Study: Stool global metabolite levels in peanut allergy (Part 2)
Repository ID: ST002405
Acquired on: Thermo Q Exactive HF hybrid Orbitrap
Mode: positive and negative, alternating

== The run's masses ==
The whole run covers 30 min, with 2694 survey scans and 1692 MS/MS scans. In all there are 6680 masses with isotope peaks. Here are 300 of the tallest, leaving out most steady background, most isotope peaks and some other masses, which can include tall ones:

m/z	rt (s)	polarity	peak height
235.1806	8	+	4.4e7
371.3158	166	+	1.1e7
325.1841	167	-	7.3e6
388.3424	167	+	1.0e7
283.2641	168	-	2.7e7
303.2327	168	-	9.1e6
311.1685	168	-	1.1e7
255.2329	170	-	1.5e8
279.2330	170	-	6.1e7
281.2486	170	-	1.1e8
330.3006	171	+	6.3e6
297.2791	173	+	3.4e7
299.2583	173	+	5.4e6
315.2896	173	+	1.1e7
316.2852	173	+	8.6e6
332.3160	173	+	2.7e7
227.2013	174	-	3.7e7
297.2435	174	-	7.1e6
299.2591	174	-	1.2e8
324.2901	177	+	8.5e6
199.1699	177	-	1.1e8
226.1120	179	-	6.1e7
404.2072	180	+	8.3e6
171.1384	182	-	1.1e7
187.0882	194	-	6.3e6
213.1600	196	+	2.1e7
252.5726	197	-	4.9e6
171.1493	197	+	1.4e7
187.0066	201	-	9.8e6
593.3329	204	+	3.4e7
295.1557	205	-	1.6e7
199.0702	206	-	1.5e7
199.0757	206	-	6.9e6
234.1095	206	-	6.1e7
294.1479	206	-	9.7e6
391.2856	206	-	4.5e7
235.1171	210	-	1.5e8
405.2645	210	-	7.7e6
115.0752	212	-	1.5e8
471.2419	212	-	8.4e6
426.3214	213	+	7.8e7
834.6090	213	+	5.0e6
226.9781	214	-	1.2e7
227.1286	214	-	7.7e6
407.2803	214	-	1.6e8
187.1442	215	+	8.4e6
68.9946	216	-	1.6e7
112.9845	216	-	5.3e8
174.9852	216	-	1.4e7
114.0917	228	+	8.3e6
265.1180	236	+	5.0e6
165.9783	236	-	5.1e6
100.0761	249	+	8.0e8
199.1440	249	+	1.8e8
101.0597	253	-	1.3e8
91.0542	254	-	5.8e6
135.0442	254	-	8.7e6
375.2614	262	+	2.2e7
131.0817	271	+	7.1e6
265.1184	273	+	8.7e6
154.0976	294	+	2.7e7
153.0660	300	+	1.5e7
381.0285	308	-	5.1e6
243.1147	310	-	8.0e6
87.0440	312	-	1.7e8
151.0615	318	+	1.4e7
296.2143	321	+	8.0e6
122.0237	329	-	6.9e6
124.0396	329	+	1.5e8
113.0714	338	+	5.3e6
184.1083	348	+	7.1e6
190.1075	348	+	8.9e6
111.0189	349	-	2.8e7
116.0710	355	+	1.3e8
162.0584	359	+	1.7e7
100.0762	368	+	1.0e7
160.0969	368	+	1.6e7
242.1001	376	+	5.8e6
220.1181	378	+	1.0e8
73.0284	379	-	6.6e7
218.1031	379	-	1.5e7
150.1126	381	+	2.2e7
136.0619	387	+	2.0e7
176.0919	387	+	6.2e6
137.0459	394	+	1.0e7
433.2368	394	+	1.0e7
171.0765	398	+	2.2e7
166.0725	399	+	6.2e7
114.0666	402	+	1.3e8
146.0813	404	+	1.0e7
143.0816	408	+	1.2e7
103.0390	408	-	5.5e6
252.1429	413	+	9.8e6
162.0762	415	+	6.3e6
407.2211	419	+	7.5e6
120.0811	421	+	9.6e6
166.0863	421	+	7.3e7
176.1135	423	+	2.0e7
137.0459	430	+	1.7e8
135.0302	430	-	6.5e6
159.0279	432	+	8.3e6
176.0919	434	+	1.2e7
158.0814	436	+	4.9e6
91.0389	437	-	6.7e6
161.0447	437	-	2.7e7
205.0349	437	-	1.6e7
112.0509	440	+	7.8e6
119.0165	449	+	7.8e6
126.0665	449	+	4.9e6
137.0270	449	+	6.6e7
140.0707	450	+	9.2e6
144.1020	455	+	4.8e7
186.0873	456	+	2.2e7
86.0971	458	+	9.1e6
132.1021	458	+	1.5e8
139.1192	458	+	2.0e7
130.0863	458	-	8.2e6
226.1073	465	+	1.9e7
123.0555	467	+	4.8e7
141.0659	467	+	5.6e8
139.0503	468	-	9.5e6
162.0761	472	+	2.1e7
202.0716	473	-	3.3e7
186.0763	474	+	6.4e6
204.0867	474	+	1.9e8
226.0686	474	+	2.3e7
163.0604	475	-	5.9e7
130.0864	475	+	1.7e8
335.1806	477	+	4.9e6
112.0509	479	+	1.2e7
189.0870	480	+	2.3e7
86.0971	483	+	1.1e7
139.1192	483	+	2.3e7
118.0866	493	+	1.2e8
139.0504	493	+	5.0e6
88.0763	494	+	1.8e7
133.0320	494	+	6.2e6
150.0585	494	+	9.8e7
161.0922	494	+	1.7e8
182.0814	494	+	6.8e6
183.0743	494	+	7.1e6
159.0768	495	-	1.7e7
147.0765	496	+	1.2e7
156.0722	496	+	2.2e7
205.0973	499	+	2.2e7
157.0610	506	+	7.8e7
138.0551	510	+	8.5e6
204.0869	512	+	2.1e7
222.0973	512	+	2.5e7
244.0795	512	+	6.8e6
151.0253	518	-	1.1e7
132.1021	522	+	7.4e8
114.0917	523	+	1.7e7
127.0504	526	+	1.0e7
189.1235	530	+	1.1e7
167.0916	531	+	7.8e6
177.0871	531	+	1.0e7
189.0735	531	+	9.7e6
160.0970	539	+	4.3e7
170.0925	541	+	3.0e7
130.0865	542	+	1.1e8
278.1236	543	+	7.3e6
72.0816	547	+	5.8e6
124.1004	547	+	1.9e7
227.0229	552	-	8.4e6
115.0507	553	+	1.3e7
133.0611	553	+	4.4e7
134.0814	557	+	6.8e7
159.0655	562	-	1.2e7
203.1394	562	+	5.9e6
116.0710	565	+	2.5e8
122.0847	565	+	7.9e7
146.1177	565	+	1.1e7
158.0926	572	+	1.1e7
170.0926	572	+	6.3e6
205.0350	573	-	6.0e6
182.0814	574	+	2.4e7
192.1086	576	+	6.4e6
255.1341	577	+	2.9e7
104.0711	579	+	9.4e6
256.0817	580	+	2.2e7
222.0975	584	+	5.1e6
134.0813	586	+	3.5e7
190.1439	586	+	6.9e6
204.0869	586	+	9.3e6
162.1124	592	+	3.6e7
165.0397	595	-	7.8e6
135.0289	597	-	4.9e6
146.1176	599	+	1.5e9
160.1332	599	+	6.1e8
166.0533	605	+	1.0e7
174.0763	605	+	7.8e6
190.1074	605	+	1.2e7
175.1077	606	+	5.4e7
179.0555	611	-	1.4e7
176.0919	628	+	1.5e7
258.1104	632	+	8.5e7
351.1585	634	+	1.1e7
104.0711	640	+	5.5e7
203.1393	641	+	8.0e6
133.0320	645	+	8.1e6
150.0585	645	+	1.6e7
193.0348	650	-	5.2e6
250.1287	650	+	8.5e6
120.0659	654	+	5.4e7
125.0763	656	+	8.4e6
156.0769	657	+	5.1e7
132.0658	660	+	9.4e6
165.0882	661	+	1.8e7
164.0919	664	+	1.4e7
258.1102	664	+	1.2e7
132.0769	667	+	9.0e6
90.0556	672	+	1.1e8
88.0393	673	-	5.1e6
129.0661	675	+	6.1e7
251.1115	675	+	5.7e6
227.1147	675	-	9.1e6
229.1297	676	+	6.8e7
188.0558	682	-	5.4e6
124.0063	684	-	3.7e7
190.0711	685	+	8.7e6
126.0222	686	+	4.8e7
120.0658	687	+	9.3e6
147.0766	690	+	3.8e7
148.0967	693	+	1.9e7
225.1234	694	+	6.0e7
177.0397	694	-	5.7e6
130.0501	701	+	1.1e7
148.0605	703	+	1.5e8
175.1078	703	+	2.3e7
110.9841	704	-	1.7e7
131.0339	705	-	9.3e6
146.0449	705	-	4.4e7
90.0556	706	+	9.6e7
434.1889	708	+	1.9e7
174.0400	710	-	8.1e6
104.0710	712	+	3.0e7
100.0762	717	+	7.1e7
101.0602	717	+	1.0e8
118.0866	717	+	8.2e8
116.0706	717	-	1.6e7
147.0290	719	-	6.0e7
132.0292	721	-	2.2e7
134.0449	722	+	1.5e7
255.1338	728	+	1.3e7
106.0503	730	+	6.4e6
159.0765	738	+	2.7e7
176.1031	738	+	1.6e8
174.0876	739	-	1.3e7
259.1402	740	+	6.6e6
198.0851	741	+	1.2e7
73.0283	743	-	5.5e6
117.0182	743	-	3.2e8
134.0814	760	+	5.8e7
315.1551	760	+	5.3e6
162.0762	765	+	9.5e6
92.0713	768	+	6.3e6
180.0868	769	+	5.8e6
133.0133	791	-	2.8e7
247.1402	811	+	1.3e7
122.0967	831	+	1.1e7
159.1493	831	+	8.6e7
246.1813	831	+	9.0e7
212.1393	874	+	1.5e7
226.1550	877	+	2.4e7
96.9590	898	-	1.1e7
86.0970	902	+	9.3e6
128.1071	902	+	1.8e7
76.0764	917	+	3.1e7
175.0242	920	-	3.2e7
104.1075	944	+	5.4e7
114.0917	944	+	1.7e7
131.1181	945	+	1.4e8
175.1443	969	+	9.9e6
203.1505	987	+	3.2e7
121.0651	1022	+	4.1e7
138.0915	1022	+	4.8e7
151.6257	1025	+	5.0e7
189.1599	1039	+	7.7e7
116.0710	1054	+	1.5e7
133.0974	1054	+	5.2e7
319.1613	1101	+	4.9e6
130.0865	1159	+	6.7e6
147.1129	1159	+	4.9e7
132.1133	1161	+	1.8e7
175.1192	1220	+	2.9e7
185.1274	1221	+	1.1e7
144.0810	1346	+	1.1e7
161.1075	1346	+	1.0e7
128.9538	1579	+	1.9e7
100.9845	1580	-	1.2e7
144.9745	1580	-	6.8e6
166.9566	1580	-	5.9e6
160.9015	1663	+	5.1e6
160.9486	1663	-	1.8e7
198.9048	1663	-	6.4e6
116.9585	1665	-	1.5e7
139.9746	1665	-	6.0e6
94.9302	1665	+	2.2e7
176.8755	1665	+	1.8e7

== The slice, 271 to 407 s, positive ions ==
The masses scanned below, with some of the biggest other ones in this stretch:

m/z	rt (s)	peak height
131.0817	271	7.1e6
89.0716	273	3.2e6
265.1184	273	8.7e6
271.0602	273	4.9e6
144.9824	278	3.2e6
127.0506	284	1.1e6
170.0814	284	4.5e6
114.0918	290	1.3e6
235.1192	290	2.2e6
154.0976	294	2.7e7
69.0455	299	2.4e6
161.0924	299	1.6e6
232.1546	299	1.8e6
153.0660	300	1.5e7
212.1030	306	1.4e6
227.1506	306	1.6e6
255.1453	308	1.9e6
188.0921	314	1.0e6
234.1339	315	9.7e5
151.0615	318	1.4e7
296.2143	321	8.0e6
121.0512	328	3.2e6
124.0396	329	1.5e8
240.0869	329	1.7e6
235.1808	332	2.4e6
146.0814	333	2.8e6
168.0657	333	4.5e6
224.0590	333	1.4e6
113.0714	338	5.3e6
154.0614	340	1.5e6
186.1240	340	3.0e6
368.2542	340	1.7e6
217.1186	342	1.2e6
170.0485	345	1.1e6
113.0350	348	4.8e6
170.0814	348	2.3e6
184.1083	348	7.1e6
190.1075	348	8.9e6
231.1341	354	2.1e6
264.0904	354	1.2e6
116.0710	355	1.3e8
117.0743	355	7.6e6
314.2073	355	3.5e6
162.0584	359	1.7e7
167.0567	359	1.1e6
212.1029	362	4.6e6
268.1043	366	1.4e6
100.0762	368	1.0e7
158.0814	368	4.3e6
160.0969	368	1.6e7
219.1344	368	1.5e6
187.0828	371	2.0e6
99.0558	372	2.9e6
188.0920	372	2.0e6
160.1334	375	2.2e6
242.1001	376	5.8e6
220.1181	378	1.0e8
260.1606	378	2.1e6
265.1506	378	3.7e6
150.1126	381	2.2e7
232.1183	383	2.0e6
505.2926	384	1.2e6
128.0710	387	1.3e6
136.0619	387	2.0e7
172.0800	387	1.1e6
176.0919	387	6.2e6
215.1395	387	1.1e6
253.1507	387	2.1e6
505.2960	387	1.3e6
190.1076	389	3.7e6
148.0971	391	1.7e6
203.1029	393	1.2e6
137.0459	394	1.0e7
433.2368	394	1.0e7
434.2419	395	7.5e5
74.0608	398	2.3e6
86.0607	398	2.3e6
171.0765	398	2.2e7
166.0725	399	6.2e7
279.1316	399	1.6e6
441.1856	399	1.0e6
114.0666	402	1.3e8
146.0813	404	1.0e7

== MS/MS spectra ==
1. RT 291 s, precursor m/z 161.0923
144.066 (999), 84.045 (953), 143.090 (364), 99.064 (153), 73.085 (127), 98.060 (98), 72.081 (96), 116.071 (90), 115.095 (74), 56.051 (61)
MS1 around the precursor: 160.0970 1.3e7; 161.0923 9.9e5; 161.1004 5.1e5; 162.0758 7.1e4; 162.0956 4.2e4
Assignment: Tentatively Methyl 2,5-diamino-5-oxopentanoate, COC(=O)C(N)CCC(N)=O (C6H12N2O3, [M+H]+). Confidence 0.60. Likely class: Carboxylic acids and derivatives.
Peaks: 144.066: C6H10NO3+; 116.071: C5H10NO2+; 98.060: C5H8NO+; 84.045: C4H6NO+; 72.081: C4H10N+
Chance of each structure for C6H12N2O3 [M+H]+: Methyl 2,5-diamino-5-oxopentanoate, COC(=O)C(N)CCC(N)=O 0.60; other 0.40

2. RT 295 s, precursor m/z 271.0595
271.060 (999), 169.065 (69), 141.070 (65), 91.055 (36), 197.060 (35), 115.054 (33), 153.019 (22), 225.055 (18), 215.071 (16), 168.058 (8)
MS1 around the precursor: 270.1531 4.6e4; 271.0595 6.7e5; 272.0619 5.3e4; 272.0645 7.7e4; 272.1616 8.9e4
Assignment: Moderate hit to 6,7,4'-Trihydroxyisoflavone, O=c1c(-c2ccc(O)cc2)coc2cc(O)c(O)cc12; C15H10O5 as [M+H]+. The formula is firmer than the structure.
Peaks: 271.060: precursor; 225.055: C14H9O3+; 215.071: C13H11O3+; 197.060: C13H9O2+; 169.065: C12H9O+; 168.058: C12H8O+•; 153.019: C7H5O4+; 141.070: C11H9+; 115.054: C9H7+; 91.055: C7H7+

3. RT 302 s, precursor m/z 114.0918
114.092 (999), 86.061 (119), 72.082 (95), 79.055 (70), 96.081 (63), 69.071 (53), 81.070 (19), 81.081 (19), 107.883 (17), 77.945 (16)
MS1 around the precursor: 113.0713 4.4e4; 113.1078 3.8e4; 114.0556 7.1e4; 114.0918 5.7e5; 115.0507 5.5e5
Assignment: C6H12NO+; most likely C6H11NO as [M+H]+. No structure assigned. Confidence 0.81.
Peaks: 114.092: precursor; 96.081: C6H10N+; 86.061: C4H8NO+; 79.055: C6H7+; 72.082: C4H10N+; 69.071: C5H9+

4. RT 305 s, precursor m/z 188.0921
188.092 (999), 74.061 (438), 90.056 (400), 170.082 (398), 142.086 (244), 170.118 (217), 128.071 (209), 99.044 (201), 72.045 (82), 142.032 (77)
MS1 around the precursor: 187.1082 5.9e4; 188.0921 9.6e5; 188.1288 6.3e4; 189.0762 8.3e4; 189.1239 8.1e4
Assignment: Composition C8H14NO4+; not identified further. Confidence 1.00. Likely class: Carboxylic acids and derivatives.
Peaks: 188.092: precursor; 170.082: C8H12NO3+; 142.086: C7H12NO2+; 128.071: C6H10NO2+; 99.044: C5H7O2+; 90.056: C3H8NO2+; 74.061: C3H8NO+; 72.045: C3H6NO+

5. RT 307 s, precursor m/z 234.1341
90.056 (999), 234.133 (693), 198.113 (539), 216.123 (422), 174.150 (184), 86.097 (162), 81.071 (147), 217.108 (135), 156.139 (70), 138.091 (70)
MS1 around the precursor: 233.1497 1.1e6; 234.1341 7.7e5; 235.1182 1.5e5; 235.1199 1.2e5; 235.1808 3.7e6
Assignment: C10H20NO5+; most likely C10H19NO5 as [M+H]+. No structure assigned. Confidence 0.95.
Peaks: 234.133: precursor; 217.108: C10H17O5+; 216.123: C10H18NO4+; 198.113: C10H16NO3+; 156.139: C9H18NO+; 138.091: C8H12NO+; 90.056: C3H8NO2+; 86.097: C5H12N+; 81.071: C6H9+
Chance of each structure for C10H19NO5 [M+H]+: CC(O)C(C)(C)C(O)C(=O)NCCC(=O)O 0.20; CCC(C)(CO)C(O)C(=O)NCCC(=O)O (in silico) 0.10; CC(C)(CCO)C(O)C(=O)NCCC(=O)O 0.03; other 0.67

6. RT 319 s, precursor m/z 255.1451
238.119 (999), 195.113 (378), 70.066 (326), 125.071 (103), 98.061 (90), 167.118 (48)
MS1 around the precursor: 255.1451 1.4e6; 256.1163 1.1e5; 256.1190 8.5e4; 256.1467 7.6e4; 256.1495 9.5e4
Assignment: C11H19N4O3+; most likely C11H18N4O3 as [M+H]+. No structure assigned. Confidence 0.81.
Peaks: 238.119: C11H16N3O3+; 195.113: C10H15N2O2+; 167.118: C9H15N2O+; 125.071: C6H9N2O+; 98.061: C5H8NO+; 70.066: C4H8N+
Chance of each structure for C11H18N4O3 [M+H]+: NC(=O)NCCCC1NC(=O)C2CCCN2C1=O (in silico) 0.20; other 0.80

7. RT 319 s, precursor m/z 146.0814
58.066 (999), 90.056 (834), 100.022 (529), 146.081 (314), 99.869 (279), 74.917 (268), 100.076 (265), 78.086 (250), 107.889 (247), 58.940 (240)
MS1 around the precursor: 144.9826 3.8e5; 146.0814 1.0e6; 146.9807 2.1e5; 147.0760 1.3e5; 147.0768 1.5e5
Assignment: Composition C6H12NO3+; not identified further. Confidence 0.92.
Peaks: 146.081: precursor; 100.076: C5H10NO+; 90.056: C3H8NO2+; 58.066: C3H8N+
Chance of each structure for C6H11NO3 [M+H]+: 2-acetamidobutanoic acid, CCC(NC(C)=O)C(=O)O 0.22; C=C(O)C(C)C(N)C(=O)O (in silico) 0.04; other 0.74

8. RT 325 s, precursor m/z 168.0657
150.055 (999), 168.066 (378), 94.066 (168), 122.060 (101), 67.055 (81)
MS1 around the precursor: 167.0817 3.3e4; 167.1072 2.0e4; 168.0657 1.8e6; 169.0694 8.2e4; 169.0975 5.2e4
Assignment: C8H10NO3+; most likely C8H9NO3 as [M+H]+. No structure assigned. Confidence 1.00. Likely class: Pyridines and derivatives.
Peaks: 168.066: precursor; 150.055: C8H8NO2+; 122.060: C7H8NO+; 94.066: C6H8N+; 67.055: C5H7+
Chance of each structure for C8H9NO3 [M+H]+: Pyridoxal, Cc1ncc(CO)c(C=O)c1O 0.15; other 0.85

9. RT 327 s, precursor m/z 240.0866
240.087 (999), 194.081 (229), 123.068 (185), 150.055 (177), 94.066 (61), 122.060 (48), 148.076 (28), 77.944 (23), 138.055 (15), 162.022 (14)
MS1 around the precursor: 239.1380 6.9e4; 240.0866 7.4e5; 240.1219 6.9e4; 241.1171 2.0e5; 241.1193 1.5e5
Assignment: C11H14NO5+; most likely C11H13NO5 as [M+H]+. No structure assigned. Confidence 0.82.
Peaks: 240.087: precursor; 194.081: C10H12NO3+; 150.055: C8H8NO2+; 148.076: C9H10NO+; 138.055: C7H8NO2+; 123.068: C7H9NO+•; 122.060: C7H8NO+; 94.066: C6H8N+

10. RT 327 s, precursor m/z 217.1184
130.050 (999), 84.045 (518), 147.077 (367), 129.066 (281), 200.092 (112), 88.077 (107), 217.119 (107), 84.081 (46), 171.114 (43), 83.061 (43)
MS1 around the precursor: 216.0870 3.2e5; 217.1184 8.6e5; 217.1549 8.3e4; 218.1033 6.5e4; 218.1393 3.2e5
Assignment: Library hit: CCCC(=O)NC(CCC(N)=O)C(=O)O; C9H16N2O4; [M+H]+. No standard was run, so an isomer is possible.
Peaks: 217.119: precursor; 200.092: C9H14NO4+; 171.114: C8H15N2O2+; 147.077: C5H11N2O3+ (*NC(CCC(N)=O)C(=O)O); 130.050: C5H8NO3+ (*C(CCC(N)=O)C(=O)O); 129.066: C5H9N2O2+; 88.077: C4H10NO+ (*NC(=O)CCC); 84.045: C4H6NO+; 83.061: C4H7N2+

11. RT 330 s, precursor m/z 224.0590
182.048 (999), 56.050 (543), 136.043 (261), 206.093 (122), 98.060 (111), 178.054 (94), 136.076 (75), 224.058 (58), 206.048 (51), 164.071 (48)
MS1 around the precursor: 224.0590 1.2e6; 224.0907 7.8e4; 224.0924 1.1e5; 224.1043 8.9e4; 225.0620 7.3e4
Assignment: Tentatively N-acetyl-methionine sulfone, CC(=O)NC(CCS(C)(=O)=O)C(=O)O (C7H13NO5S, [M+H]+). Confidence 0.69. Likely class: Carboxylic acids and derivatives.
Peaks: 224.058: precursor; 206.048: C7H12NO4S+; 182.048: C5H12NO4S+; 178.054: C6H12NO3S+; 136.043: C4H10NO2S+; 98.060: C5H8NO+; 56.050: C3H6N+
Chance of each structure for C7H13NO5S [M+H]+: N-acetyl-methionine sulfone, CC(=O)NC(CCS(C)(=O)=O)C(=O)O 0.69; other 0.31

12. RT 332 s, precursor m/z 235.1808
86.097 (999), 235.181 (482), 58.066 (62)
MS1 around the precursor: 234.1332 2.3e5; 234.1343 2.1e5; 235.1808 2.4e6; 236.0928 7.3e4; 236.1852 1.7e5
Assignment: C14H23N2O+; most likely C14H22N2O as [M+H]+. No structure assigned. Confidence 0.99.
Peaks: 235.181: precursor; 86.097: C5H12N+; 58.066: C3H8N+

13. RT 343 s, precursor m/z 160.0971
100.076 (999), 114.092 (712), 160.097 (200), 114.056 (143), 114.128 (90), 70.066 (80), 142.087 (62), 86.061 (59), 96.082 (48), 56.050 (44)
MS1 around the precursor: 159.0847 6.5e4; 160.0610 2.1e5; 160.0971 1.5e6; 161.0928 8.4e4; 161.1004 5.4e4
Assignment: C7H14NO3+; most likely C7H13NO3 as [M+H]+. No structure assigned. Confidence 0.92. Likely class: Carboxylic acids and derivatives.
Peaks: 160.097: precursor; 142.087: C7H12NO2+; 114.092: C6H12NO+; 114.056: C5H8NO2+; 100.076: C5H10NO+; 96.082: C6H10N+; 86.061: C4H8NO+; 70.066: C4H8N+; 56.050: C3H6N+
Chance of each structure for C7H13NO3 [M+H]+: CC(=O)C(C)NC(C)C(=O)O (in silico) 0.15; 2-[[(2S)-1-oxobutan-2-yl]amino]propanoic acid, CCC(C=O)NC(C)C(=O)O 0.04; other 0.81

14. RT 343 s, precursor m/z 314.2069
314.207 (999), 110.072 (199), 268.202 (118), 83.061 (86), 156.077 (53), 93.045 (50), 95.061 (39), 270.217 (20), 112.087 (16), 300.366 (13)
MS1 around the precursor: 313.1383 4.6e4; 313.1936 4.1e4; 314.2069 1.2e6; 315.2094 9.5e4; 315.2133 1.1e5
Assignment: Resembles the [M+H]+ spectrum of a known compound (CCCCCC(CC)NC(Cc1cnc[nH]1)C(=O)O, m/z 268.2020); the precursor differs by +CH2O2. That gives C15H27N3O4 ([M+H]+). The formula is firmer than the structure.
Peaks: 314.207: precursor; 270.217: C14H28N3O2+; 268.202: C14H26N3O2+; 156.077: C6H10N3O2+; 112.087: C5H10N3+; 110.072: C5H8N3+; 95.061: C5H7N2+; 93.045: C5H5N2+; 83.061: C4H7N2+

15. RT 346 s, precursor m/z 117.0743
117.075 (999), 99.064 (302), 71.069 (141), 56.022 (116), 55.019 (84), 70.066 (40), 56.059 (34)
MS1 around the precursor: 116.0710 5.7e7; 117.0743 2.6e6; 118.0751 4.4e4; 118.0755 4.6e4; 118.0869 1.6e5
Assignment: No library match. No confident formula. Mass differences fit H2O to 99.064, CH2O2 to 71.069.

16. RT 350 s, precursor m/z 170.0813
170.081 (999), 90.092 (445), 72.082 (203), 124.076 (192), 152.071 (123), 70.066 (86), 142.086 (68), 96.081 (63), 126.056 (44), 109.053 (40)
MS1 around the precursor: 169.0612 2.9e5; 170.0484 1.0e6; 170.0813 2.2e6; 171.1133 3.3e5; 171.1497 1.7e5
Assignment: Composition C8H12NO3+; not identified further. Confidence 0.98.
Peaks: 170.081: precursor; 152.071: C8H10NO2+; 142.086: C7H12NO2+; 126.056: C6H8NO2+; 124.076: C7H10NO+; 96.081: C6H10N+; 72.082: C4H10N+; 70.066: C4H8N+

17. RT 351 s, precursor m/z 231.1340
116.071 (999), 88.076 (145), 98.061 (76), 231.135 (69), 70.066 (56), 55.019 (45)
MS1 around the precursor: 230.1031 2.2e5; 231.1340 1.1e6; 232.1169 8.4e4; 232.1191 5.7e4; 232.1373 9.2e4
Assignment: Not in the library, but it fragments like H-thr-pro-oh (CC(O)C(N)C(=O)N1CCCC1C(=O)O) offset by +14.0157 = +CH2. So [M+H]+ of C10H18N2O4. Most simply one more CH2 (methylated form or homolog), position undetermined. The scaffold is a hypothesis.
Peaks: 231.135: precursor; 116.071: C5H10NO2+; 98.061: C5H8NO+; 88.076: C4H10NO+; 70.066: C4H8N+

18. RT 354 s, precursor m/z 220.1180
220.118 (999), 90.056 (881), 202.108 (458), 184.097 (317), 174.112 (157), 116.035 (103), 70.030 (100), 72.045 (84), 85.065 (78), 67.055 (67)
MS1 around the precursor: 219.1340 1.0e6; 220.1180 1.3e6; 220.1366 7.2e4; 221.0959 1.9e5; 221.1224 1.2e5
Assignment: Level 2: pantothenic acid | C9H17NO5 | [M+H]+ | CC(C)(CO)C(O)C(=O)NCCC(=O)O. Compound class: Organic oxygen compounds > Organooxygen compounds.
Peaks: 220.118: precursor; 202.108: C9H16NO4+; 184.097: C9H14NO3+; 174.112: C8H16NO3+; 116.035: C4H6NO3+ (*C(=O)NCCC(=O)O); 90.056: C3H8NO2+; 85.065: C5H9O+; 72.045: C3H6NO+

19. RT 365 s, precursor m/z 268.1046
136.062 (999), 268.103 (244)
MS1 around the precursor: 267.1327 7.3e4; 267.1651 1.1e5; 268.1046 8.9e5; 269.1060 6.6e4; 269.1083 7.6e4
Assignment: Composition C10H14N5O4+; not identified further. Confidence 0.99.
Peaks: 268.103: precursor; 136.062: C5H6N5+
Chance of each structure for C10H13N5O4 [M+H]+: 2-(hydroxymethyl)-5-(2-imino-1H-purin-9-yl)oxolane-3,4-diol, N=c1nc2c(c[nH]1)ncn2C1OC(CO)C(O)C1O 0.12; Adenosine, Nc1ncnc2c1ncn2C1OC(CO)C(O)C1O 0.06; Nc1nncc2c1ncn2C1OC(CO)C(O)C1O 0.04; 2-(6-aminopurin-9-yl)-5-methoxyoxolane-3,4-diol, COC1OC(n2cnc3c(N)ncnc32)C(O)C1O 0.03; other 0.75

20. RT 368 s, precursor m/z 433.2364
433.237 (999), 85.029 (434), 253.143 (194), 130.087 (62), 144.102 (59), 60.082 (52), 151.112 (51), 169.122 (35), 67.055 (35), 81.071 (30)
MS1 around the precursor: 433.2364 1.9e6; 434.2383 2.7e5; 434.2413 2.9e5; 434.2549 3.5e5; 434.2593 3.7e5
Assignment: C20H37N2O6S+; most likely C20H36N2O6S as [M+H]+. No structure assigned. Confidence 0.92.
Peaks: 433.237: precursor; 253.143: C14H21O4+; 169.122: C10H17O2+; 151.112: C10H15O+; 144.102: C7H14NO2+; 130.087: C6H12NO2+; 85.029: C4H5O2+; 81.071: C6H9+; 67.055: C5H7+; 60.082: C3H10N+
Chance of each structure for C20H36N2O6S [M+H]+: CCCCCC=CC(CC(=O)OC(CC(=O)[O-])C[N+](C)(C)C)SCC(N)C(=O)O (in silico) 0.14; CCCCCC=CC(CC(=O)OC(CCC(=O)[O-])[N+](C)(C)C)SCC(N)C(=O)O (in silico) 0.03; other 0.83

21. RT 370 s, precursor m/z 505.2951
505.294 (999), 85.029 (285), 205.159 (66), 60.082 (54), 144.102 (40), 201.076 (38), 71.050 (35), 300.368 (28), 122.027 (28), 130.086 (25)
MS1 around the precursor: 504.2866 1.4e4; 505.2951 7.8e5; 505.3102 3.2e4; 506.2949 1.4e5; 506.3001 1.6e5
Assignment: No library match. No confident formula. By mass alone: 144.102 C7H14NO2+, 85.029 C4H5O2+, 71.050 C4H7O+.

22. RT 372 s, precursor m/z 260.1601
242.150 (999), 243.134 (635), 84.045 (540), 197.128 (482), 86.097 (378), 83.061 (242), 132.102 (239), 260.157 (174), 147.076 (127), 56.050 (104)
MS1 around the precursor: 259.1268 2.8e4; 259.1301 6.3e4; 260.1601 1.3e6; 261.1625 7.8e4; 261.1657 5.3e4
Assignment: C11H22N3O4+; most likely C11H21N3O4 as [M+H]+. No structure assigned. Confidence 0.97. Likely class: Carboxylic acids and derivatives.
Peaks: 243.134: C11H19N2O4+; 242.150: C11H20N3O3+; 197.128: C10H17N2O2+; 147.076: C5H11N2O3+; 132.102: C6H14NO2+; 86.097: C5H12N+; 84.045: C4H6NO+; 83.061: C4H7N2+; 56.050: C3H6N+
Chance of each structure for C11H21N3O4 [M+H]+: Gln-Ile, CCC(C)C(NC(=O)C(N)CCC(N)=O)C(=O)O 0.10; Gln-Leu, CC(C)CC(NC(=O)C(N)CCC(N)=O)C(=O)O 0.06; other 0.84

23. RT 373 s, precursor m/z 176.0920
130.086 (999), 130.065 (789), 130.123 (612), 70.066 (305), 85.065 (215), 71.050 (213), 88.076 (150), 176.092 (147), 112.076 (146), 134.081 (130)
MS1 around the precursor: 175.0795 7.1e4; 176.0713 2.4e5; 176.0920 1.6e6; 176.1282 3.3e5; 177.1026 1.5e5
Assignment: C7H14NO4+; most likely C7H13NO4 as [M+H]+. No structure assigned. Confidence 0.94. Likely class: Carboxylic acids and derivatives.
Peaks: 176.092: precursor; 134.081: C5H12NO3+; 130.086: C6H12NO2+; 112.076: C6H10NO+; 88.076: C4H10NO+; 85.065: C5H9O+; 71.050: C4H7O+; 70.066: C4H8N+

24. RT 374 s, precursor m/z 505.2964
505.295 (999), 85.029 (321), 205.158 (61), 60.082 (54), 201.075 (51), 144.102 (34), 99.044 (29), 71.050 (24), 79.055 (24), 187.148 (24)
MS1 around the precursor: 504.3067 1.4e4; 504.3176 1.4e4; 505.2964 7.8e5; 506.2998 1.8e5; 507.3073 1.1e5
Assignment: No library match. No confident formula. By mass alone: 144.102 C7H14NO2+, 99.044 C5H7O2+, 85.029 C4H5O2+, 79.055 C6H7+, 71.050 C4H7O+, 60.082 C3H10N+.

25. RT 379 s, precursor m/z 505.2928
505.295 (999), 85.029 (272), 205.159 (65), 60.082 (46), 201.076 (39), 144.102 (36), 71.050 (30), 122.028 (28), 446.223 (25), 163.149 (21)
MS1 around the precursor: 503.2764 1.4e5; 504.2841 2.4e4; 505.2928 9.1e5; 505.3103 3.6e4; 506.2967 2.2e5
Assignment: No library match. No confident formula. By mass alone: 163.149 C12H19+, 85.029 C4H5O2+.

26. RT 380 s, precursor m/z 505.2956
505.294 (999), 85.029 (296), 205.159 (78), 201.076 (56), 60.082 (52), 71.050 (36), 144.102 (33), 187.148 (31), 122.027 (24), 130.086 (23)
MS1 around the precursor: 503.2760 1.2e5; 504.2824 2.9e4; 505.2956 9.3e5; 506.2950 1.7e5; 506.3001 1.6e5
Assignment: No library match. No confident formula. By mass alone: 130.086 C6H12NO2+, 85.029 C4H5O2+, 71.050 C4H7O+.

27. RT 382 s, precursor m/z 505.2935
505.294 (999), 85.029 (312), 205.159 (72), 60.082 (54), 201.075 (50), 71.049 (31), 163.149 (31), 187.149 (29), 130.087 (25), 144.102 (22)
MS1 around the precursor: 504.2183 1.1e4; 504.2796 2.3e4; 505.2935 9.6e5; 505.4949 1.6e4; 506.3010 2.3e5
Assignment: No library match. No confident formula. By mass alone: 163.149 C12H19+, 130.087 C6H12NO2+, 85.029 C4H5O2+, 71.049 C4H7O+.

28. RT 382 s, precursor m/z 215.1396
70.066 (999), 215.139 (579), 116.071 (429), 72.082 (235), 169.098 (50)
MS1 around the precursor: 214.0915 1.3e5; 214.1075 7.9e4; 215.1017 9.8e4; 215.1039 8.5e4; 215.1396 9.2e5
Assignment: C10H19N2O3+; most likely C10H18N2O3 as [M+H]+. No structure assigned. Confidence 0.98. Likely class: Carboxylic acids and derivatives.
Peaks: 215.139: precursor; 169.098: C8H13N2O2+; 116.071: C5H10NO2+; 72.082: C4H10N+; 70.066: C4H8N+
Chance of each structure for C10H18N2O3 [M+H]+: H-Pro-Val-OH, CC(C)C(NC(=O)C1CCCN1)C(=O)O 0.11; other 0.89

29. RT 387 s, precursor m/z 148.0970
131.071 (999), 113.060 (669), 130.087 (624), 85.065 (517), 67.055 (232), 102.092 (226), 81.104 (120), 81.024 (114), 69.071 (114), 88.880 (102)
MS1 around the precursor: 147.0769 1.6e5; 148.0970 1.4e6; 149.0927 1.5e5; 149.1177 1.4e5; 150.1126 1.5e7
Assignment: Composition C6H14NO3+; not identified further. Confidence 1.00. Likely class: Lactones.
Peaks: 131.071: C6H11O3+; 113.060: C6H9O2+; 85.065: C5H9O+; 69.071: C5H9+; 67.055: C5H7+

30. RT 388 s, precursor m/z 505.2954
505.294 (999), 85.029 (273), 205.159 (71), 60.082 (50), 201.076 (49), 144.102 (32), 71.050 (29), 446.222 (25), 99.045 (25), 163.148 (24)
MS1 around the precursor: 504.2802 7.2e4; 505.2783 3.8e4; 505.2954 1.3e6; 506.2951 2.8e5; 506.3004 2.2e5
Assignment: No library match. Ranked ion formulas (unconfirmed): C26H42N4O4P+ 0.20. By mass alone: 163.148 C12H19+, 99.045 C5H7O2+, 85.029 C4H5O2+, 71.050 C4H7O+, 60.082 C3H10N+.

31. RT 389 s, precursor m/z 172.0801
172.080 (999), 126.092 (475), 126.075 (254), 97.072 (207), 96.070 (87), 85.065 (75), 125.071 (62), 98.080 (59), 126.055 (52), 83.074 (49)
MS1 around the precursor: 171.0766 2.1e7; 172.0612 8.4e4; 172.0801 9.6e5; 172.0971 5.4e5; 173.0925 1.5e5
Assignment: Composition C7H11N2O3+; not identified further. The selected precursor is its M+1 isotope peak.

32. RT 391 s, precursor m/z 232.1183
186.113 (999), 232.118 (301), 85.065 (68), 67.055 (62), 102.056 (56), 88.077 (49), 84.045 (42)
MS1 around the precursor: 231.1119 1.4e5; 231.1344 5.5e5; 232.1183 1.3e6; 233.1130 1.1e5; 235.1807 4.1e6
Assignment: C10H18NO5+; most likely C10H17NO5 as [M+H]+. No structure assigned. Confidence 0.91. Likely class: Carboxylic acids and derivatives.
Peaks: 232.118: precursor; 186.113: C9H16NO3+; 102.056: C4H8NO2+; 88.077: C4H10NO+; 85.065: C5H9O+; 84.045: C4H6NO+; 67.055: C5H7+

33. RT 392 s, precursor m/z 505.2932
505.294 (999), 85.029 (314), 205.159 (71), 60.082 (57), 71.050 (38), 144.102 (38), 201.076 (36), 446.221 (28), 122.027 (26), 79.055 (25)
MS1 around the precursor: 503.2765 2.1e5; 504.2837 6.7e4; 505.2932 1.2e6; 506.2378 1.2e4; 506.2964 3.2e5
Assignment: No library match. No confident formula. By mass alone: 144.102 C7H14NO2+, 85.029 C4H5O2+, 79.055 C6H7+, 71.050 C4H7O+.

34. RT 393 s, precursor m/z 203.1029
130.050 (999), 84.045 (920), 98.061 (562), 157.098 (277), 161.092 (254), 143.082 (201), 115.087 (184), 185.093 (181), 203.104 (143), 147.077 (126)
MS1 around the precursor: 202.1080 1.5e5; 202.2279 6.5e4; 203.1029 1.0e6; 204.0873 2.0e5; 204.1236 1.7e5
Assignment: Composition C8H15N2O4+; not identified further. Confidence 1.00. Likely class: Carboxylic acids and derivatives.
Peaks: 203.104: precursor; 185.093: C8H13N2O3+; 161.092: C6H13N2O3+; 157.098: C7H13N2O2+; 147.077: C5H11N2O3+; 143.082: C6H11N2O2+; 130.050: C5H8NO3+; 115.087: C5H11N2O+; 98.061: C5H8NO+; 84.045: C4H6NO+

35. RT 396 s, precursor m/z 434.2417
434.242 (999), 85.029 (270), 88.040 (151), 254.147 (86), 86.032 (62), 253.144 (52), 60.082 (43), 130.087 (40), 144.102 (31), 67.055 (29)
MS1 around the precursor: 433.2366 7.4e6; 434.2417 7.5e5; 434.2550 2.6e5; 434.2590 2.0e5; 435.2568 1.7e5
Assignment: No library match. Ranked ion formulas (unconfirmed): C19H37N3O6P+ 0.14. By mass alone: 144.102 C7H14NO2+, 130.087 C6H12NO2+, 88.040 C3H6NO2+, 85.029 C4H5O2+, 67.055 C5H7+, 60.082 C3H10N+.

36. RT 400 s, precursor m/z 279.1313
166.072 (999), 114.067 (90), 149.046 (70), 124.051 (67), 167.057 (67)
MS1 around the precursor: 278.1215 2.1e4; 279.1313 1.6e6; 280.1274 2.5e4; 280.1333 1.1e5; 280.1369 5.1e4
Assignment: C12H20N2NaO4+; most likely C12H20N2O4 as [M+Na]+. No structure assigned. Confidence 0.76. Likely class: Carboxylic acids and derivatives. This ion alone may not settle the call.

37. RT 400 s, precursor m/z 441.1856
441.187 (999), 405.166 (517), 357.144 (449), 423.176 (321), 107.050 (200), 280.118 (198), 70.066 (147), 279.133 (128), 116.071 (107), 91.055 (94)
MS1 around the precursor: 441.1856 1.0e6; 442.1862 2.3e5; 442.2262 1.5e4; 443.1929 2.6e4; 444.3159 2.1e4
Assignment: C20H29N2O9+; most likely C20H28N2O9 as [M+H]+. No structure assigned. Confidence 0.78.
Peaks: 441.187: precursor; 423.176: C20H27N2O8+; 405.166: C20H25N2O7+; 357.144: C19H21N2O5+; 280.118: C14H18NO5+; 279.133: C14H19N2O4+; 116.071: C5H10NO2+; 107.050: C7H7O+; 91.055: C7H7+; 70.066: C4H8N+
Chance of each structure for C20H28N2O9 [M+H]+: O=C(CNC(Cc1ccc(O)cc1)C(=O)N1CCCC1C(=O)O)C(O)C(O)C(O)CO (in silico) 0.09; O=C(O)C1CCCN1C(=O)C(Cc1ccc(O)cc1)NCC1(O)OC(CO)C(O)C1O (in silico) 0.05; other 0.86

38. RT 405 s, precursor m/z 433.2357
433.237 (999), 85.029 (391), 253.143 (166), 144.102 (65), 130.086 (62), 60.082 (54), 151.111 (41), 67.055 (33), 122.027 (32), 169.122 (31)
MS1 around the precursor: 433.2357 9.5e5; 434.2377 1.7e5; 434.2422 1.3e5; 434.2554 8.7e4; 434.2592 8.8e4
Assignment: C20H37N2O6S+; most likely C20H36N2O6S as [M+H]+. No structure assigned. Confidence 0.92.
Peaks: 433.237: precursor; 253.143: C14H21O4+; 169.122: C10H17O2+; 151.111: C10H15O+; 144.102: C7H14NO2+; 130.086: C6H12NO2+; 122.027: C3H8NO2S+; 85.029: C4H5O2+; 67.055: C5H7+; 60.082: C3H10N+
Chance of each structure for C20H36N2O6S [M+H]+: CCCCCC=CC(CC(=O)OC(CC(=O)[O-])C[N+](C)(C)C)SCC(N)C(=O)O (in silico) 0.14; CCCCCC=CC(CC(=O)OC(CCC(=O)[O-])[N+](C)(C)C)SCC(N)C(=O)O (in silico) 0.03; other 0.83

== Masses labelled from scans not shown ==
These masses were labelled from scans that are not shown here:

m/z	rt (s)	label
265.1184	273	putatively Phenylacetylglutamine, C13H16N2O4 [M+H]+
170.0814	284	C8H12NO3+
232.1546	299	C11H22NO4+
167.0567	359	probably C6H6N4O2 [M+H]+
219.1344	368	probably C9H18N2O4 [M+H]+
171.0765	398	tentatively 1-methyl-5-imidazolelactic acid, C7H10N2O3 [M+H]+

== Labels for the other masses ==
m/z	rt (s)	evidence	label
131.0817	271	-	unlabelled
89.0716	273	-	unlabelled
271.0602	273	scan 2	tentatively 6,7,4'-Trihydroxyisoflavone or an isomer, C15H10O5 [M+H]+
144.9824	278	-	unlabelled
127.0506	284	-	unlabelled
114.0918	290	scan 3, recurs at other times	probably C6H11NO [M+H]+ (perhaps background, or a peak's tail)
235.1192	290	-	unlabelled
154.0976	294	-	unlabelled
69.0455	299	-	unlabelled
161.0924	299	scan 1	tentatively Methyl 2,5-diamino-5-oxopentanoate, C6H12N2O3 [M+H]+
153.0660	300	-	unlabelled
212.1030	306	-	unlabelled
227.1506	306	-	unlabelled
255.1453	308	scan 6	probably C11H18N4O3 [M+H]+
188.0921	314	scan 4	C8H14NO4+
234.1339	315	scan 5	probably C10H19NO5 [M+H]+
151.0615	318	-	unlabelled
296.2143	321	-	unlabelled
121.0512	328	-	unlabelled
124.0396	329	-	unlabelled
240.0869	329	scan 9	probably C11H13NO5 [M+H]+
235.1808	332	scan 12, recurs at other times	probably C14H22N2O [M+H]+ (perhaps background, or a peak's tail)
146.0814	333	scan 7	C6H12NO3+
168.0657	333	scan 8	probably C8H9NO3 [M+H]+
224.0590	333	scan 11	tentatively N-acetyl-methionine sulfone, C7H13NO5S [M+H]+
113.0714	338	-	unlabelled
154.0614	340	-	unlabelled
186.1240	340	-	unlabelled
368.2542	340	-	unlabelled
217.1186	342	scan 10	putatively CCCC(=O)NC(CCC(N)=O)C(=O)O, C9H16N2O4 [M+H]+
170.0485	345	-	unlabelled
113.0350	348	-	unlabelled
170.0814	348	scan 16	C8H12NO3+
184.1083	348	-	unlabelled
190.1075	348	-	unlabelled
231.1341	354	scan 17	probably C10H18N2O4 [M+H]+
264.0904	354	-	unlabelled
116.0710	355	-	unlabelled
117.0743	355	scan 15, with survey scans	probably an isotope peak of 116.0710
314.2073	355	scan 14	probably C15H27N3O4 [M+H]+
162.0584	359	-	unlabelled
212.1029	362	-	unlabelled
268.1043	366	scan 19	C10H14N5O4+
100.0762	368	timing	probably an in-source fragment of the molecule that gives 160.0969 (C7H13NO3)
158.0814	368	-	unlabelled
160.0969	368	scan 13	probably C7H13NO3 [M+H]+
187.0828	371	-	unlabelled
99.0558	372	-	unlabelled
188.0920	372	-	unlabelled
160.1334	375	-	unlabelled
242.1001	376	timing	probably [M+Na]+ of the molecule that gives 220.1181 (putatively pantothenic acid)
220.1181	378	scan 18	putatively pantothenic acid, C9H17NO5 [M+H]+
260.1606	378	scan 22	probably C11H21N3O4 [M+H]+
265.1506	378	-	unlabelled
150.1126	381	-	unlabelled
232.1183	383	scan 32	probably C10H17NO5 [M+H]+
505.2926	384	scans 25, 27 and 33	unlabelled
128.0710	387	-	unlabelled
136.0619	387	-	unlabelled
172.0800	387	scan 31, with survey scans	probably an isotope peak of 171.0765
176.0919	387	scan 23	probably C7H13NO4 [M+H]+
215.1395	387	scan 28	probably C10H18N2O3 [M+H]+
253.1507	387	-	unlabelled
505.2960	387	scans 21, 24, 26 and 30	unlabelled
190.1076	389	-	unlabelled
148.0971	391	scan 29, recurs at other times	C6H14NO3+ (perhaps background, or a peak's tail)
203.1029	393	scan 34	C8H15N2O4+
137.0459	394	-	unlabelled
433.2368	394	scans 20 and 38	probably C20H36N2O6S [M+H]+
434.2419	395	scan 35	unlabelled
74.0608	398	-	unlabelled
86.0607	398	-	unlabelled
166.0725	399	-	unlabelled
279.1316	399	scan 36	probably C12H20N2O4 [M+Na]+
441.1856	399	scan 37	probably C20H28N2O9 [M+H]+
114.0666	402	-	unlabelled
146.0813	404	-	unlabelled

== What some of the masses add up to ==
- At 368 s, 2 masses probably come from one molecule, C7H13NO3: 160.0969 [M+H]+ and 100.0762 fragment.
- At 378 s, 2 masses probably come from one molecule, putatively pantothenic acid (C9H17NO5): 220.1181 [M+H]+ and 242.1001 [M+Na]+.